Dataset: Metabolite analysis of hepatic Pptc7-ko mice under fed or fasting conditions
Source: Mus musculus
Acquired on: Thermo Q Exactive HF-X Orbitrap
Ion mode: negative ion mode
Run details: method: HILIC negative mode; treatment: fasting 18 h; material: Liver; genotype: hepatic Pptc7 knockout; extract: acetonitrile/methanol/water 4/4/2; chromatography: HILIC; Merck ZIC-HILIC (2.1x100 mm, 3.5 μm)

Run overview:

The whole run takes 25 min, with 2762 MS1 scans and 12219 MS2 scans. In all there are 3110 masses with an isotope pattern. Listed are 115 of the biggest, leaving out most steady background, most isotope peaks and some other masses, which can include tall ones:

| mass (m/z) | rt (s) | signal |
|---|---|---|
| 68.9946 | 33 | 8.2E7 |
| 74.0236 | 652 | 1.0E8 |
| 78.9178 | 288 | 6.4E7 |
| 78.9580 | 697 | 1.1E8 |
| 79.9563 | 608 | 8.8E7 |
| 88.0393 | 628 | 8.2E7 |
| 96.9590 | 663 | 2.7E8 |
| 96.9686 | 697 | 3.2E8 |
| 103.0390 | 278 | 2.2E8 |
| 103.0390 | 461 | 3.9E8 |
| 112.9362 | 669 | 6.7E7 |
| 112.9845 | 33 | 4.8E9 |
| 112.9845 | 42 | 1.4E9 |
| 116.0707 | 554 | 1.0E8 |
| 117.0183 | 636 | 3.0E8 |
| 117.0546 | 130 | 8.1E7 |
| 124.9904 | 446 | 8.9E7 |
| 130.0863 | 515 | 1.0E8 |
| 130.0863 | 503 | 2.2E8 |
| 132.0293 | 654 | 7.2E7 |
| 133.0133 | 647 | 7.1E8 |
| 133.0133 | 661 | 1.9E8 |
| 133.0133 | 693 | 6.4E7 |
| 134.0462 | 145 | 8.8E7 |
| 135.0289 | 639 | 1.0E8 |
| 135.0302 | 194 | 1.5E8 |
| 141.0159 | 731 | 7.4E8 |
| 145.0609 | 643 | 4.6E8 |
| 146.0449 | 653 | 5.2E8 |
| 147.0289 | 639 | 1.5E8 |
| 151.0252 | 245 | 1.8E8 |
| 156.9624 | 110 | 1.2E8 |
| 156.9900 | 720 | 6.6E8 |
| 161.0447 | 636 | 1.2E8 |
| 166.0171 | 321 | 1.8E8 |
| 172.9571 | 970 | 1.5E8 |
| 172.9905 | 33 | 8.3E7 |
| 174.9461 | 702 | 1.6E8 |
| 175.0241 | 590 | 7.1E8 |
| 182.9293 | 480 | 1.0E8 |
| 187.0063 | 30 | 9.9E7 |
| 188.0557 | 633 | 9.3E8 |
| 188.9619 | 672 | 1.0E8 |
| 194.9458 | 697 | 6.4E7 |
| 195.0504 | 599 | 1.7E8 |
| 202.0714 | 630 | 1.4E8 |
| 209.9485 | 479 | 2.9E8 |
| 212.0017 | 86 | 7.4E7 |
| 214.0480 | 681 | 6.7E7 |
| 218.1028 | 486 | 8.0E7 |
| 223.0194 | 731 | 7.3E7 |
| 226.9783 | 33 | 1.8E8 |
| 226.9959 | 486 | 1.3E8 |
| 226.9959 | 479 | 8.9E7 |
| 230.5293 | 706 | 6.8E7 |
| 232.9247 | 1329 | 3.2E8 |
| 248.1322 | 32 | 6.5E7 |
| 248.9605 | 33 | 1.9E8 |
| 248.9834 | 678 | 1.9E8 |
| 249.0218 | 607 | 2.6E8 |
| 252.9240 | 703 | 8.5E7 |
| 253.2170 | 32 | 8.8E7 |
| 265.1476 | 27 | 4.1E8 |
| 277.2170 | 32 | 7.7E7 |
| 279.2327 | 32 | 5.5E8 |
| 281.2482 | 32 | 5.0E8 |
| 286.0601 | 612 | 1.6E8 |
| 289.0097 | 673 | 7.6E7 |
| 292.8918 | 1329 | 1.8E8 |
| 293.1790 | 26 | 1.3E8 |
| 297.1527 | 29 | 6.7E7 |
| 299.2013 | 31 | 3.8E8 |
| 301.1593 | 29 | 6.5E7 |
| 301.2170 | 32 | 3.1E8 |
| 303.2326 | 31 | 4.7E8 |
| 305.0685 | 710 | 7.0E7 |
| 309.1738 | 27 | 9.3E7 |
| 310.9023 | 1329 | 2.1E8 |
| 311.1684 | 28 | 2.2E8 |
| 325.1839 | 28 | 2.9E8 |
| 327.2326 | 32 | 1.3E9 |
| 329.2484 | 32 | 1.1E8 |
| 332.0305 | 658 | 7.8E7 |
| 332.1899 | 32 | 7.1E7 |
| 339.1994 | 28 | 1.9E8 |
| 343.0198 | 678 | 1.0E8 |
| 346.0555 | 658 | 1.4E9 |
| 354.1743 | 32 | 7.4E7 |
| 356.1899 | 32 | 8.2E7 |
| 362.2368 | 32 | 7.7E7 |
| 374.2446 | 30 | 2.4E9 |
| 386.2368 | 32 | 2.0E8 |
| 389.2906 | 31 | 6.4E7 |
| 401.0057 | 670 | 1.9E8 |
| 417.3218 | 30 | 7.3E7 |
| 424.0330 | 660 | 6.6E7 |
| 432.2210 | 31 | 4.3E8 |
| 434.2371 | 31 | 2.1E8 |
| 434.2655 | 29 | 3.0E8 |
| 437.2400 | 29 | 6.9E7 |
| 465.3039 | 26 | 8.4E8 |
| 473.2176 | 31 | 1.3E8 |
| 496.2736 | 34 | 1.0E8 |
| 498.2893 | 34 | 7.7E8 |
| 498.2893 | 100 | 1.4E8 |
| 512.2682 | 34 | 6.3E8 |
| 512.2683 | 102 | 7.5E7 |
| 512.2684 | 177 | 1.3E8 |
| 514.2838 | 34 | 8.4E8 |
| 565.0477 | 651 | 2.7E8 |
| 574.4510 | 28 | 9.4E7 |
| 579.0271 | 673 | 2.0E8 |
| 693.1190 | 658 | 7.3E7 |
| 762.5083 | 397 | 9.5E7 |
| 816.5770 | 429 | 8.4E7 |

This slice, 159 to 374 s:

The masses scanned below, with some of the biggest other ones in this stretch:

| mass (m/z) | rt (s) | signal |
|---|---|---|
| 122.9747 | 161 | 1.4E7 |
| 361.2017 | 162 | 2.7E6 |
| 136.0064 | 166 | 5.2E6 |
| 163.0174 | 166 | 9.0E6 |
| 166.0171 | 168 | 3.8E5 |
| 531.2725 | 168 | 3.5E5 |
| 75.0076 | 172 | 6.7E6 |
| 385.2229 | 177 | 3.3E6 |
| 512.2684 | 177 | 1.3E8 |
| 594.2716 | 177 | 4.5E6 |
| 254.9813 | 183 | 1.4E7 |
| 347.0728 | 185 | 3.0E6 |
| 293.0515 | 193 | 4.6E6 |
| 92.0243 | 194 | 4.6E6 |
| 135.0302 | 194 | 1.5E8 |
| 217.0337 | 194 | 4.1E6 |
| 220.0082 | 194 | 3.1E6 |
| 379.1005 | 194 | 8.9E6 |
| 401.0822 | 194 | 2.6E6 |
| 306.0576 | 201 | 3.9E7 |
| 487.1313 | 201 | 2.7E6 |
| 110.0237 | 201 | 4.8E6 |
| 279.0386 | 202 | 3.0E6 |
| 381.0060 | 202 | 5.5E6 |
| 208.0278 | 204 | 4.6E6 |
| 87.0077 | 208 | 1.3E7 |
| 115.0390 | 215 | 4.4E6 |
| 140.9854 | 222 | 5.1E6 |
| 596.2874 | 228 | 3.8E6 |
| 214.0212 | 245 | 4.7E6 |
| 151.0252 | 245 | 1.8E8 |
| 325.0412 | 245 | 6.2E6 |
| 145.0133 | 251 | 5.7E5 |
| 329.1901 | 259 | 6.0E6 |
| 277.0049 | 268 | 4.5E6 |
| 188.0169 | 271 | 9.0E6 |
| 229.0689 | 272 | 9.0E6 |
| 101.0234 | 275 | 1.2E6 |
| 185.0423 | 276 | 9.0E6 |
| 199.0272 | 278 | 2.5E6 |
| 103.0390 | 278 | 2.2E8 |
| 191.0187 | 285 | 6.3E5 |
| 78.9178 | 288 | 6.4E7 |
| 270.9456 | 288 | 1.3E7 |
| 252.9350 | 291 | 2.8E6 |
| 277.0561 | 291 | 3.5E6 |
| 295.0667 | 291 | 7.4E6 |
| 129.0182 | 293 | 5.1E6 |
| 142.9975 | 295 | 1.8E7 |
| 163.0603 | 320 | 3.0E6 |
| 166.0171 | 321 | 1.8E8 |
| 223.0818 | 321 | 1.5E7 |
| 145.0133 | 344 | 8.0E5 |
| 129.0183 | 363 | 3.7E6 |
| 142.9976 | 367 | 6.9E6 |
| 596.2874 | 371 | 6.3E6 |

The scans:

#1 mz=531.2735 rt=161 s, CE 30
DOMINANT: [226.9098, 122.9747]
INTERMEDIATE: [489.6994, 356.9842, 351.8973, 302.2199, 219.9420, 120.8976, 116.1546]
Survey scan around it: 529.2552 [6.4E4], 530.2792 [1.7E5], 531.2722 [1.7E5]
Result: Tentative formulas, best first: C25H43N2O8S- 0.15.

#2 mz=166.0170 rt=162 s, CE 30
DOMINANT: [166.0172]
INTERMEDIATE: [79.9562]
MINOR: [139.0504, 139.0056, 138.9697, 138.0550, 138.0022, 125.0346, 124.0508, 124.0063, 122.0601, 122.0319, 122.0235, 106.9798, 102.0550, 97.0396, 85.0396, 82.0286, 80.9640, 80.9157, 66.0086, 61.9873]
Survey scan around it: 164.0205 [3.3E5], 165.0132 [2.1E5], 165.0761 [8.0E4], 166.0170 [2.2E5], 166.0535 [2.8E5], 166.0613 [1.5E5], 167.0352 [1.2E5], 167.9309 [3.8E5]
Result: Likely formula C4H9NO4S ([M-H]-, ion C4H8NO4S-).
Ranked candidates for C4H9NO4S [M-H]-: N-Acetyltaurine, CC(=O)NCCS(=O)(=O)O, p=0.37 | none of these, p=0.63
Peak formulas, by exact mass: 166.0172: C4H8NO4S- (precursor) | 139.0056: C3H7O4S- | 124.0063: C2H6NO3S- | 106.9798: C2H3O3S- | 102.0550: C4H8NO2- | 82.0286: C4H4NO- | 80.9640: HO3S-

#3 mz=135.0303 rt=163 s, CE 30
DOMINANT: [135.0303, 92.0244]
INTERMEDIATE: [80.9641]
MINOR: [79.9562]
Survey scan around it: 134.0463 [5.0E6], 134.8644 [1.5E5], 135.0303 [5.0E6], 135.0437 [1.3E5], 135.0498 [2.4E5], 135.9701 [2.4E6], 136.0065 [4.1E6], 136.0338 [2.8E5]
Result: The ion is C5H3N4O-.
Peak formulas, by exact mass: 135.0303: C5H3N4O- (precursor) | 92.0244: C4H2N3-

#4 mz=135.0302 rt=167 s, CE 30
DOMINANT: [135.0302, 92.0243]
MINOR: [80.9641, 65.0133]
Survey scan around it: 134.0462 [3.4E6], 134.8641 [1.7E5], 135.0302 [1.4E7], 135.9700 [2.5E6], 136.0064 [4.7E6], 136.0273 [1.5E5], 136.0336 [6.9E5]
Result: The ion is C5H3N4O-.
Peak formulas, by exact mass: 135.0302: C5H3N4O- (precursor) | 92.0243: C4H2N3-

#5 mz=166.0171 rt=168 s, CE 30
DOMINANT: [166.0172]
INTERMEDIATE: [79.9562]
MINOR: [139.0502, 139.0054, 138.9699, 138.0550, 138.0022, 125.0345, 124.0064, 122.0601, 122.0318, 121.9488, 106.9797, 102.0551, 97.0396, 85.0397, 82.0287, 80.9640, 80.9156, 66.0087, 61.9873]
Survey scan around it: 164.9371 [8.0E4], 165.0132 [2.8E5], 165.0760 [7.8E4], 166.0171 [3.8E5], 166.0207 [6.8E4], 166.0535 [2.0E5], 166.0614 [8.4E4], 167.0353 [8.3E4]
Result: Likely formula C4H9NO4S ([M-H]-, ion C4H8NO4S-). Class: Organic sulfonic acids and derivatives.
Ranked candidates for C4H9NO4S [M-H]-: N-Acetyltaurine, CC(=O)NCCS(=O)(=O)O, p=0.37 | none of these, p=0.63
Peak formulas, by exact mass: 166.0172: C4H8NO4S- (precursor) | 139.0054: C3H7O4S- | 124.0064: C2H6NO3S- | 106.9797: C2H3O3S- | 102.0551: C4H8NO2- | 82.0287: C4H4NO- | 80.9640: HO3S-

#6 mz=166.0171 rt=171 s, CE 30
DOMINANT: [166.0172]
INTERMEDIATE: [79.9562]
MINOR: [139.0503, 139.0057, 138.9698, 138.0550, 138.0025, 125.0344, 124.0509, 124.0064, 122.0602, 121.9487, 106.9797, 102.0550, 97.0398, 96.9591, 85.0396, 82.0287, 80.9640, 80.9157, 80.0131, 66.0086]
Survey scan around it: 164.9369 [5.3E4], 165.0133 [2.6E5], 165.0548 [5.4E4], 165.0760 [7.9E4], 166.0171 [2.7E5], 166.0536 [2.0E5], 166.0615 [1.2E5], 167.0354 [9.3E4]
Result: Likely formula C4H9NO4S ([M-H]-, ion C4H8NO4S-).
Ranked candidates for C4H9NO4S [M-H]-: N-Acetyltaurine, CC(=O)NCCS(=O)(=O)O, p=0.37 | none of these, p=0.63
Peak formulas, by exact mass: 166.0172: C4H8NO4S- (precursor) | 139.0057: C3H7O4S- | 124.0064: C2H6NO3S- | 106.9797: C2H3O3S- | 102.0550: C4H8NO2- | 96.9591: HO4S- | 82.0287: C4H4NO- | 80.9640: HO3S- | 80.0131: C4H2NO-

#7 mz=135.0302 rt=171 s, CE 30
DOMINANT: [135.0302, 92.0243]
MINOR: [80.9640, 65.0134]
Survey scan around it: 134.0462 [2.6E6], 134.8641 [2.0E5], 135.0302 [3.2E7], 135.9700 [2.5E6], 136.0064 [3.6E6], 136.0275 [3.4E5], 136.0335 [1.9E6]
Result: The ion is C5H3N4O-.
Peak formulas, by exact mass: 135.0302: C5H3N4O- (precursor) | 92.0243: C4H2N3-

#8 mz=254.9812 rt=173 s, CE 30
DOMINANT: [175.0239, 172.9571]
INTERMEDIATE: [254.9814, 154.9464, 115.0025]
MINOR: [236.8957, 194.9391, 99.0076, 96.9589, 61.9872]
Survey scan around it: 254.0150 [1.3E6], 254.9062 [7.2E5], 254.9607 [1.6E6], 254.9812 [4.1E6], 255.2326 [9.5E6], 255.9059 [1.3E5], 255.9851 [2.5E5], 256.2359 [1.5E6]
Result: Likely formula C6H8O9S ([M-H]-, ion C6H7O9S-).
Ranked candidates for C6H8O9S [M-H]-: ascorbic acid 2-sulfate, O=C1OC(C(O)CO)C(O)=C1OS(=O)(=O)O, p=0.26 | Ascorbic acid 3-sulfate, O=C1OC(C(O)CO)C(OS(=O)(=O)O)=C1O, p=0.08 | none of these, p=0.66
Peak formulas, by exact mass: 254.9814: C6H7O9S- (precursor) | 175.0239: C6H7O6- | 115.0025: C4H3O4-

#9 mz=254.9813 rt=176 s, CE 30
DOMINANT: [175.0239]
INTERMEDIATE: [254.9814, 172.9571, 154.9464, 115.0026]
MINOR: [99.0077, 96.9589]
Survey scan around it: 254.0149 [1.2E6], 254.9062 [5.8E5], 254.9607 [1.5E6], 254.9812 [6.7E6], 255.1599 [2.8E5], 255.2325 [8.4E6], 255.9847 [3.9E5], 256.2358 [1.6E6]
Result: Likely formula C6H8O9S ([M-H]-, ion C6H7O9S-).
Ranked candidates for C6H8O9S [M-H]-: ascorbic acid 2-sulfate, O=C1OC(C(O)CO)C(O)=C1OS(=O)(=O)O, p=0.26 | Ascorbic acid 3-sulfate, O=C1OC(C(O)CO)C(OS(=O)(=O)O)=C1O, p=0.08 | none of these, p=0.66
Peak formulas, by exact mass: 254.9814: C6H7O9S- (precursor) | 175.0239: C6H7O6- | 115.0026: C4H3O4-

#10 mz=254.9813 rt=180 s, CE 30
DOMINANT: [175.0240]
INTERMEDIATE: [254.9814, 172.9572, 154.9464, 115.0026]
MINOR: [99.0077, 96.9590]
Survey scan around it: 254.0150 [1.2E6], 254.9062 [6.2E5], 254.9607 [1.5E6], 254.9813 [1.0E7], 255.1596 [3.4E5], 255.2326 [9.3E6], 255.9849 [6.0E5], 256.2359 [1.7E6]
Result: Likely formula C6H8O9S ([M-H]-, ion C6H7O9S-).
Ranked candidates for C6H8O9S [M-H]-: ascorbic acid 2-sulfate, O=C1OC(C(O)CO)C(O)=C1OS(=O)(=O)O, p=0.26 | Ascorbic acid 3-sulfate, O=C1OC(C(O)CO)C(OS(=O)(=O)O)=C1O, p=0.08 | none of these, p=0.66
Peak formulas, by exact mass: 254.9814: C6H7O9S- (precursor) | 175.0240: C6H7O6- | 115.0026: C4H3O4-

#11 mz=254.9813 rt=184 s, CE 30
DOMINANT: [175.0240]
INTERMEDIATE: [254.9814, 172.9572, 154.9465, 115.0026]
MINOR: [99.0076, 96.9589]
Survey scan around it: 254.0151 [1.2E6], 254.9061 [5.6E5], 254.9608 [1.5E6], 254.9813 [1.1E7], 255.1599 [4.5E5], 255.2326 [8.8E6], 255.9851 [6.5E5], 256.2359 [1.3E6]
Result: Likely formula C6H8O9S ([M-H]-, ion C6H7O9S-).
Ranked candidates for C6H8O9S [M-H]-: ascorbic acid 2-sulfate, O=C1OC(C(O)CO)C(O)=C1OS(=O)(=O)O, p=0.26 | Ascorbic acid 3-sulfate, O=C1OC(C(O)CO)C(OS(=O)(=O)O)=C1O, p=0.08 | none of these, p=0.66
Peak formulas, by exact mass: 254.9814: C6H7O9S- (precursor) | 175.0240: C6H7O6- | 115.0026: C4H3O4-

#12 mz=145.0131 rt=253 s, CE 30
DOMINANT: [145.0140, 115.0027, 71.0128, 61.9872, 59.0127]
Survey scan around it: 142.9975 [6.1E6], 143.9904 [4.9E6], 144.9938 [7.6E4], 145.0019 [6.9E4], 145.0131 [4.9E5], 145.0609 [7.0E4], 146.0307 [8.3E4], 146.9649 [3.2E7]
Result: The ion is C5H5O5-.
Peak formulas, by exact mass: 145.0140: C5H5O5- (precursor) | 115.0027: C4H3O4- | 71.0128: C3H3O2- | 59.0127: C2H3O2-

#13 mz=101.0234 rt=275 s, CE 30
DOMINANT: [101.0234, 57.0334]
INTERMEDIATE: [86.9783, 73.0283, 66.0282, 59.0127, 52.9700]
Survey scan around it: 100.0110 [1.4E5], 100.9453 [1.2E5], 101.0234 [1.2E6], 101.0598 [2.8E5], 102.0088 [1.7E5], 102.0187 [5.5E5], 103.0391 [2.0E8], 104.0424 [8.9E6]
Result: The ion is C4H5O3-.
Peak formulas, by exact mass: 101.0234: C4H5O3- (precursor) | 73.0283: C3H5O2- | 59.0127: C2H3O2- | 57.0334: C3H5O-

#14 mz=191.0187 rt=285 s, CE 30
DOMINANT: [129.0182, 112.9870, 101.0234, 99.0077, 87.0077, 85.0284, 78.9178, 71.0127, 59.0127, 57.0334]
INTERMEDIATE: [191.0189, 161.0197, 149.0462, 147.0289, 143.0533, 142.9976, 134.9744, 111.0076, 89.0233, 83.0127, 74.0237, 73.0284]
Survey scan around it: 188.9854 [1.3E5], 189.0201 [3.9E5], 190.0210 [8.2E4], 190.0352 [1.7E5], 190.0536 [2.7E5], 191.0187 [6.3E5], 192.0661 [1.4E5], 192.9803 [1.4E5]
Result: The ion is C6H7O7-.
Peak formulas, by exact mass: 191.0189: C6H7O7- (precursor) | 147.0289: C5H7O5- | 142.9976: C5H3O5- | 129.0182: C5H5O4- | 112.9870: C4HO4- | 111.0076: C5H3O3- | 101.0234: C4H5O3- | 99.0077: C4H3O3- | 89.0233: C3H5O3- | 87.0077: C3H3O3- | 85.0284: C4H5O2- | 83.0127: C4H3O2- | 73.0284: C3H5O2- | 71.0127: C3H3O2- | 59.0127: C2H3O2- | 57.0334: C3H5O-

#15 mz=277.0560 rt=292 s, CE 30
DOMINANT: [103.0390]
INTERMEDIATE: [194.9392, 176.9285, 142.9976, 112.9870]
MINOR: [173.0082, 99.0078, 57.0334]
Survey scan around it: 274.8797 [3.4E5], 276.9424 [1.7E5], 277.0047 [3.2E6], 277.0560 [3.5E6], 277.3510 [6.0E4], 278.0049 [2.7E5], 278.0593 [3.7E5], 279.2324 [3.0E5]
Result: Likely formula C10H14O9 ([M-H]-, ion C10H13O9-).
Peak formulas, by exact mass: 142.9976: C5H3O5- | 112.9870: C4HO4- | 103.0390: C4H7O3-

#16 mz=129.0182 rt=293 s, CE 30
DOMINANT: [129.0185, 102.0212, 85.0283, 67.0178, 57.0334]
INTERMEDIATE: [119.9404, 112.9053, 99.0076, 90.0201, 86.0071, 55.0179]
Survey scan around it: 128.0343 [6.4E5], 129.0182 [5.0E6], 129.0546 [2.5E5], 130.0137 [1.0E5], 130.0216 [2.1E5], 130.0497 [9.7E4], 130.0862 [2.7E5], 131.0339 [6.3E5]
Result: The ion is C5H5O4-.
Peak formulas, by exact mass: 129.0185: C5H5O4- (precursor) | 99.0076: C4H3O3- | 85.0283: C4H5O2- | 67.0178: C4H3O- | 57.0334: C3H5O- | 55.0179: C3H3O-

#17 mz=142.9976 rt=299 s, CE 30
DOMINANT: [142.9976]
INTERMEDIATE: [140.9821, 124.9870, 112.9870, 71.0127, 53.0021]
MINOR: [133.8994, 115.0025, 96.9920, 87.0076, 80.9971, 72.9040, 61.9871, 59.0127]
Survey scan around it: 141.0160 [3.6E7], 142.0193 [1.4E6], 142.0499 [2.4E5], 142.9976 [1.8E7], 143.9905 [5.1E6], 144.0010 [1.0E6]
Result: The ion is C5H3O5-.
Peak formulas, by exact mass: 142.9976: C5H3O5- (precursor) | 115.0025: C4H3O4- | 112.9870: C4HO4- | 96.9920: C4HO3- | 87.0076: C3H3O3- | 80.9971: C4HO2- | 71.0127: C3H3O2- | 59.0127: C2H3O2- | 53.0021: C3HO-

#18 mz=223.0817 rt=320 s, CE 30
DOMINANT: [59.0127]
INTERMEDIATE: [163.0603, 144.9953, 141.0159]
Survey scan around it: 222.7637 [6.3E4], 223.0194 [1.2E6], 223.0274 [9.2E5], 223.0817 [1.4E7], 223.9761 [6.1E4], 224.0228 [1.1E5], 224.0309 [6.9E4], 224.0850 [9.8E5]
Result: The ion is C8H15O7-.
Ranked candidates for C6H12O5 [M+CH3COO]-: Rhamnose, CC1OC(O)C(O)C(O)C1O, p=0.49 | 1,5-anhydro-glucitol, OCC1OCC(O)C(O)C1O, p=0.08 | none of these, p=0.43
Peak formulas, by exact mass: 163.0603: C6H11O5- | 59.0127: C2H3O2-

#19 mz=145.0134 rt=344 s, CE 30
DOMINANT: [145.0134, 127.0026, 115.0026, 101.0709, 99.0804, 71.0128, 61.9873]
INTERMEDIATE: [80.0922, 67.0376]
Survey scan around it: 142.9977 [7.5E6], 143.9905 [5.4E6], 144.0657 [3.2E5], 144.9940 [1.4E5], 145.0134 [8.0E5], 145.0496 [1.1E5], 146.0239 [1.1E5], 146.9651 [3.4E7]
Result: The ion is C5H5O5-.
Peak formulas, by exact mass: 145.0134: C5H5O5- (precursor) | 127.0026: C5H3O4- | 115.0026: C4H3O4- | 71.0128: C3H3O2-

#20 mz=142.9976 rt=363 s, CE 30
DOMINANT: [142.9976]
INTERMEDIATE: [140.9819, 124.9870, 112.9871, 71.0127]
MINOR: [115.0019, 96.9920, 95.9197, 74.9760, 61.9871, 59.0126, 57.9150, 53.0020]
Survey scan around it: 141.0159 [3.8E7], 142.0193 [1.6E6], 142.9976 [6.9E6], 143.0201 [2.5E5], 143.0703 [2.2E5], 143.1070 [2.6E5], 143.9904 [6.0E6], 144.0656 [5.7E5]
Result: The ion is C5H3O5-.
Peak formulas, by exact mass: 142.9976: C5H3O5- (precursor) | 115.0019: C4H3O4- | 112.9871: C4HO4- | 96.9920: C4HO3- | 71.0127: C3H3O2- | 59.0126: C2H3O2- | 53.0020: C3HO-

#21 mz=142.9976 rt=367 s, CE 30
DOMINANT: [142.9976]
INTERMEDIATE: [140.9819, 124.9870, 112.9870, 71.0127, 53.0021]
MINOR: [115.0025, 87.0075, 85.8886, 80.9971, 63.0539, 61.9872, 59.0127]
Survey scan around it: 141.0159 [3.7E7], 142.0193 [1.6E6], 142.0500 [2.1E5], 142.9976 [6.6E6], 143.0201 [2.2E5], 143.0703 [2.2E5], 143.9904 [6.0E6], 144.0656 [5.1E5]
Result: The ion is C5H3O5-.
Peak formulas, by exact mass: 142.9976: C5H3O5- (precursor) | 115.0025: C4H3O4- | 112.9870: C4HO4- | 87.0075: C3H3O3- | 80.9971: C4HO2- | 71.0127: C3H3O2- | 59.0127: C2H3O2- | 53.0021: C3HO-

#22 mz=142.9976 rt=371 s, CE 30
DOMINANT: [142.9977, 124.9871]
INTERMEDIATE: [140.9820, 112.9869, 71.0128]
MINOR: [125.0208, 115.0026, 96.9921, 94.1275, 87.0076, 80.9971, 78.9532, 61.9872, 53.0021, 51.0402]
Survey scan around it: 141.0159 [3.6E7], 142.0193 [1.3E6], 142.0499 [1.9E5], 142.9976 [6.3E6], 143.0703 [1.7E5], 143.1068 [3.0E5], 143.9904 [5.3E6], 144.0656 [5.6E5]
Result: The ion is C5H3O5-.
Peak formulas, by exact mass: 142.9977: C5H3O5- (precursor) | 115.0026: C4H3O4- | 112.9869: C4HO4- | 96.9921: C4HO3- | 87.0076: C3H3O3- | 80.9971: C4HO2- | 71.0128: C3H3O2- | 53.0021: C3HO-

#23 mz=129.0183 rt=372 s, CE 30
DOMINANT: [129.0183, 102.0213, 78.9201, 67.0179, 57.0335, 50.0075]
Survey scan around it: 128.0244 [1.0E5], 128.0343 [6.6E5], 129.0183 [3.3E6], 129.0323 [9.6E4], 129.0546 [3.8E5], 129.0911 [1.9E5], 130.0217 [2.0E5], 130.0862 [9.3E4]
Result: The ion is C5H5O4-.
Peak formulas, by exact mass: 129.0183: C5H5O4- (precursor) | 67.0179: C4H3O- | 57.0335: C3H5O-

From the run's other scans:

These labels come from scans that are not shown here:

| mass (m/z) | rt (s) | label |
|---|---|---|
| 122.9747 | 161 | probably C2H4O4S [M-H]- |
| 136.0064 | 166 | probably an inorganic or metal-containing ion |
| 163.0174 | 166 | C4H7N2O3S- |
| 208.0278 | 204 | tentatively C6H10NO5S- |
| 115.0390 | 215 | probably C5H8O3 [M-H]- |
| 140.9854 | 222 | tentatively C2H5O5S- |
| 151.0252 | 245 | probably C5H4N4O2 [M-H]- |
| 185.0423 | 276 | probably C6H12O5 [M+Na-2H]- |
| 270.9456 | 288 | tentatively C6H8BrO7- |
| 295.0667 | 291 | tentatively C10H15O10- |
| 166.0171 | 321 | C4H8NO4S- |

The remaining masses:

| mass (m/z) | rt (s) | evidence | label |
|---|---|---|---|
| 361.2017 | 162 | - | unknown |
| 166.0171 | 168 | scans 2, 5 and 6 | probably C4H9NO4S [M-H]- |
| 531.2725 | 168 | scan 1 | unknown |
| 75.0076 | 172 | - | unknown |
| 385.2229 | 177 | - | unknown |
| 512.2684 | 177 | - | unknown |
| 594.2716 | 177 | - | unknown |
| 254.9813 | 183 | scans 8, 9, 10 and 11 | probably C6H8O9S [M-H]- |
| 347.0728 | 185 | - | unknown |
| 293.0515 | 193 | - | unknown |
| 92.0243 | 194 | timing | probably an in-source fragment of the molecule that gives 135.0302 (C5H3N4O-) |
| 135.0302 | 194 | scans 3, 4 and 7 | C5H3N4O- |
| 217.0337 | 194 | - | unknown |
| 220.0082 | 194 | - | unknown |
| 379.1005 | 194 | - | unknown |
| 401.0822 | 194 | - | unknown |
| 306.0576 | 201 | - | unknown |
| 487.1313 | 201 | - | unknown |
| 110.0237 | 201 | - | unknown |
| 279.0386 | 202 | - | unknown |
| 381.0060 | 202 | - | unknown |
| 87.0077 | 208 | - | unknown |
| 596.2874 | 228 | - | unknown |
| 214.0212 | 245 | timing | probably [M+NO3]- of the molecule that gives 151.0252 (C5H4N4O2) |
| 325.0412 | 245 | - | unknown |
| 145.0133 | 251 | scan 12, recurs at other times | C5H5O5- (perhaps background, or a peak's tail) |
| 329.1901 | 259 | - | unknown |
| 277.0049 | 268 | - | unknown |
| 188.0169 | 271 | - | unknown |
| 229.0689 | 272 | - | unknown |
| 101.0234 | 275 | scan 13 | C4H5O3- |
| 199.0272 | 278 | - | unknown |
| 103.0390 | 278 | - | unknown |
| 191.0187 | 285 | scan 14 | C6H7O7- |
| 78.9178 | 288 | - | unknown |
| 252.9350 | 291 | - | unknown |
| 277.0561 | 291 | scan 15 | probably C10H14O9 [M-H]- |
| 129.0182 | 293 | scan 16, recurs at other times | C5H5O4- (perhaps background, or a peak's tail) |
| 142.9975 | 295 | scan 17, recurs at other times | C5H3O5- (perhaps background, or a peak's tail) |
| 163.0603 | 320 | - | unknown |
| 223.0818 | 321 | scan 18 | C8H15O7- |
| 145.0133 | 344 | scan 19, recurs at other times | C5H5O5- (perhaps background, or a peak's tail) |
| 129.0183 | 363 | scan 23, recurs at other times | C5H5O4- (perhaps background, or a peak's tail) |
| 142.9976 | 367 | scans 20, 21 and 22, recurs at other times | C5H3O5- (perhaps background, or a peak's tail) |
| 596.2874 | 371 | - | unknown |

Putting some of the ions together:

- At 245 s, 2 masses probably come from one molecule, C5H4N4O2: 151.0252 [M-H]- and 214.0212 [M+NO3]-.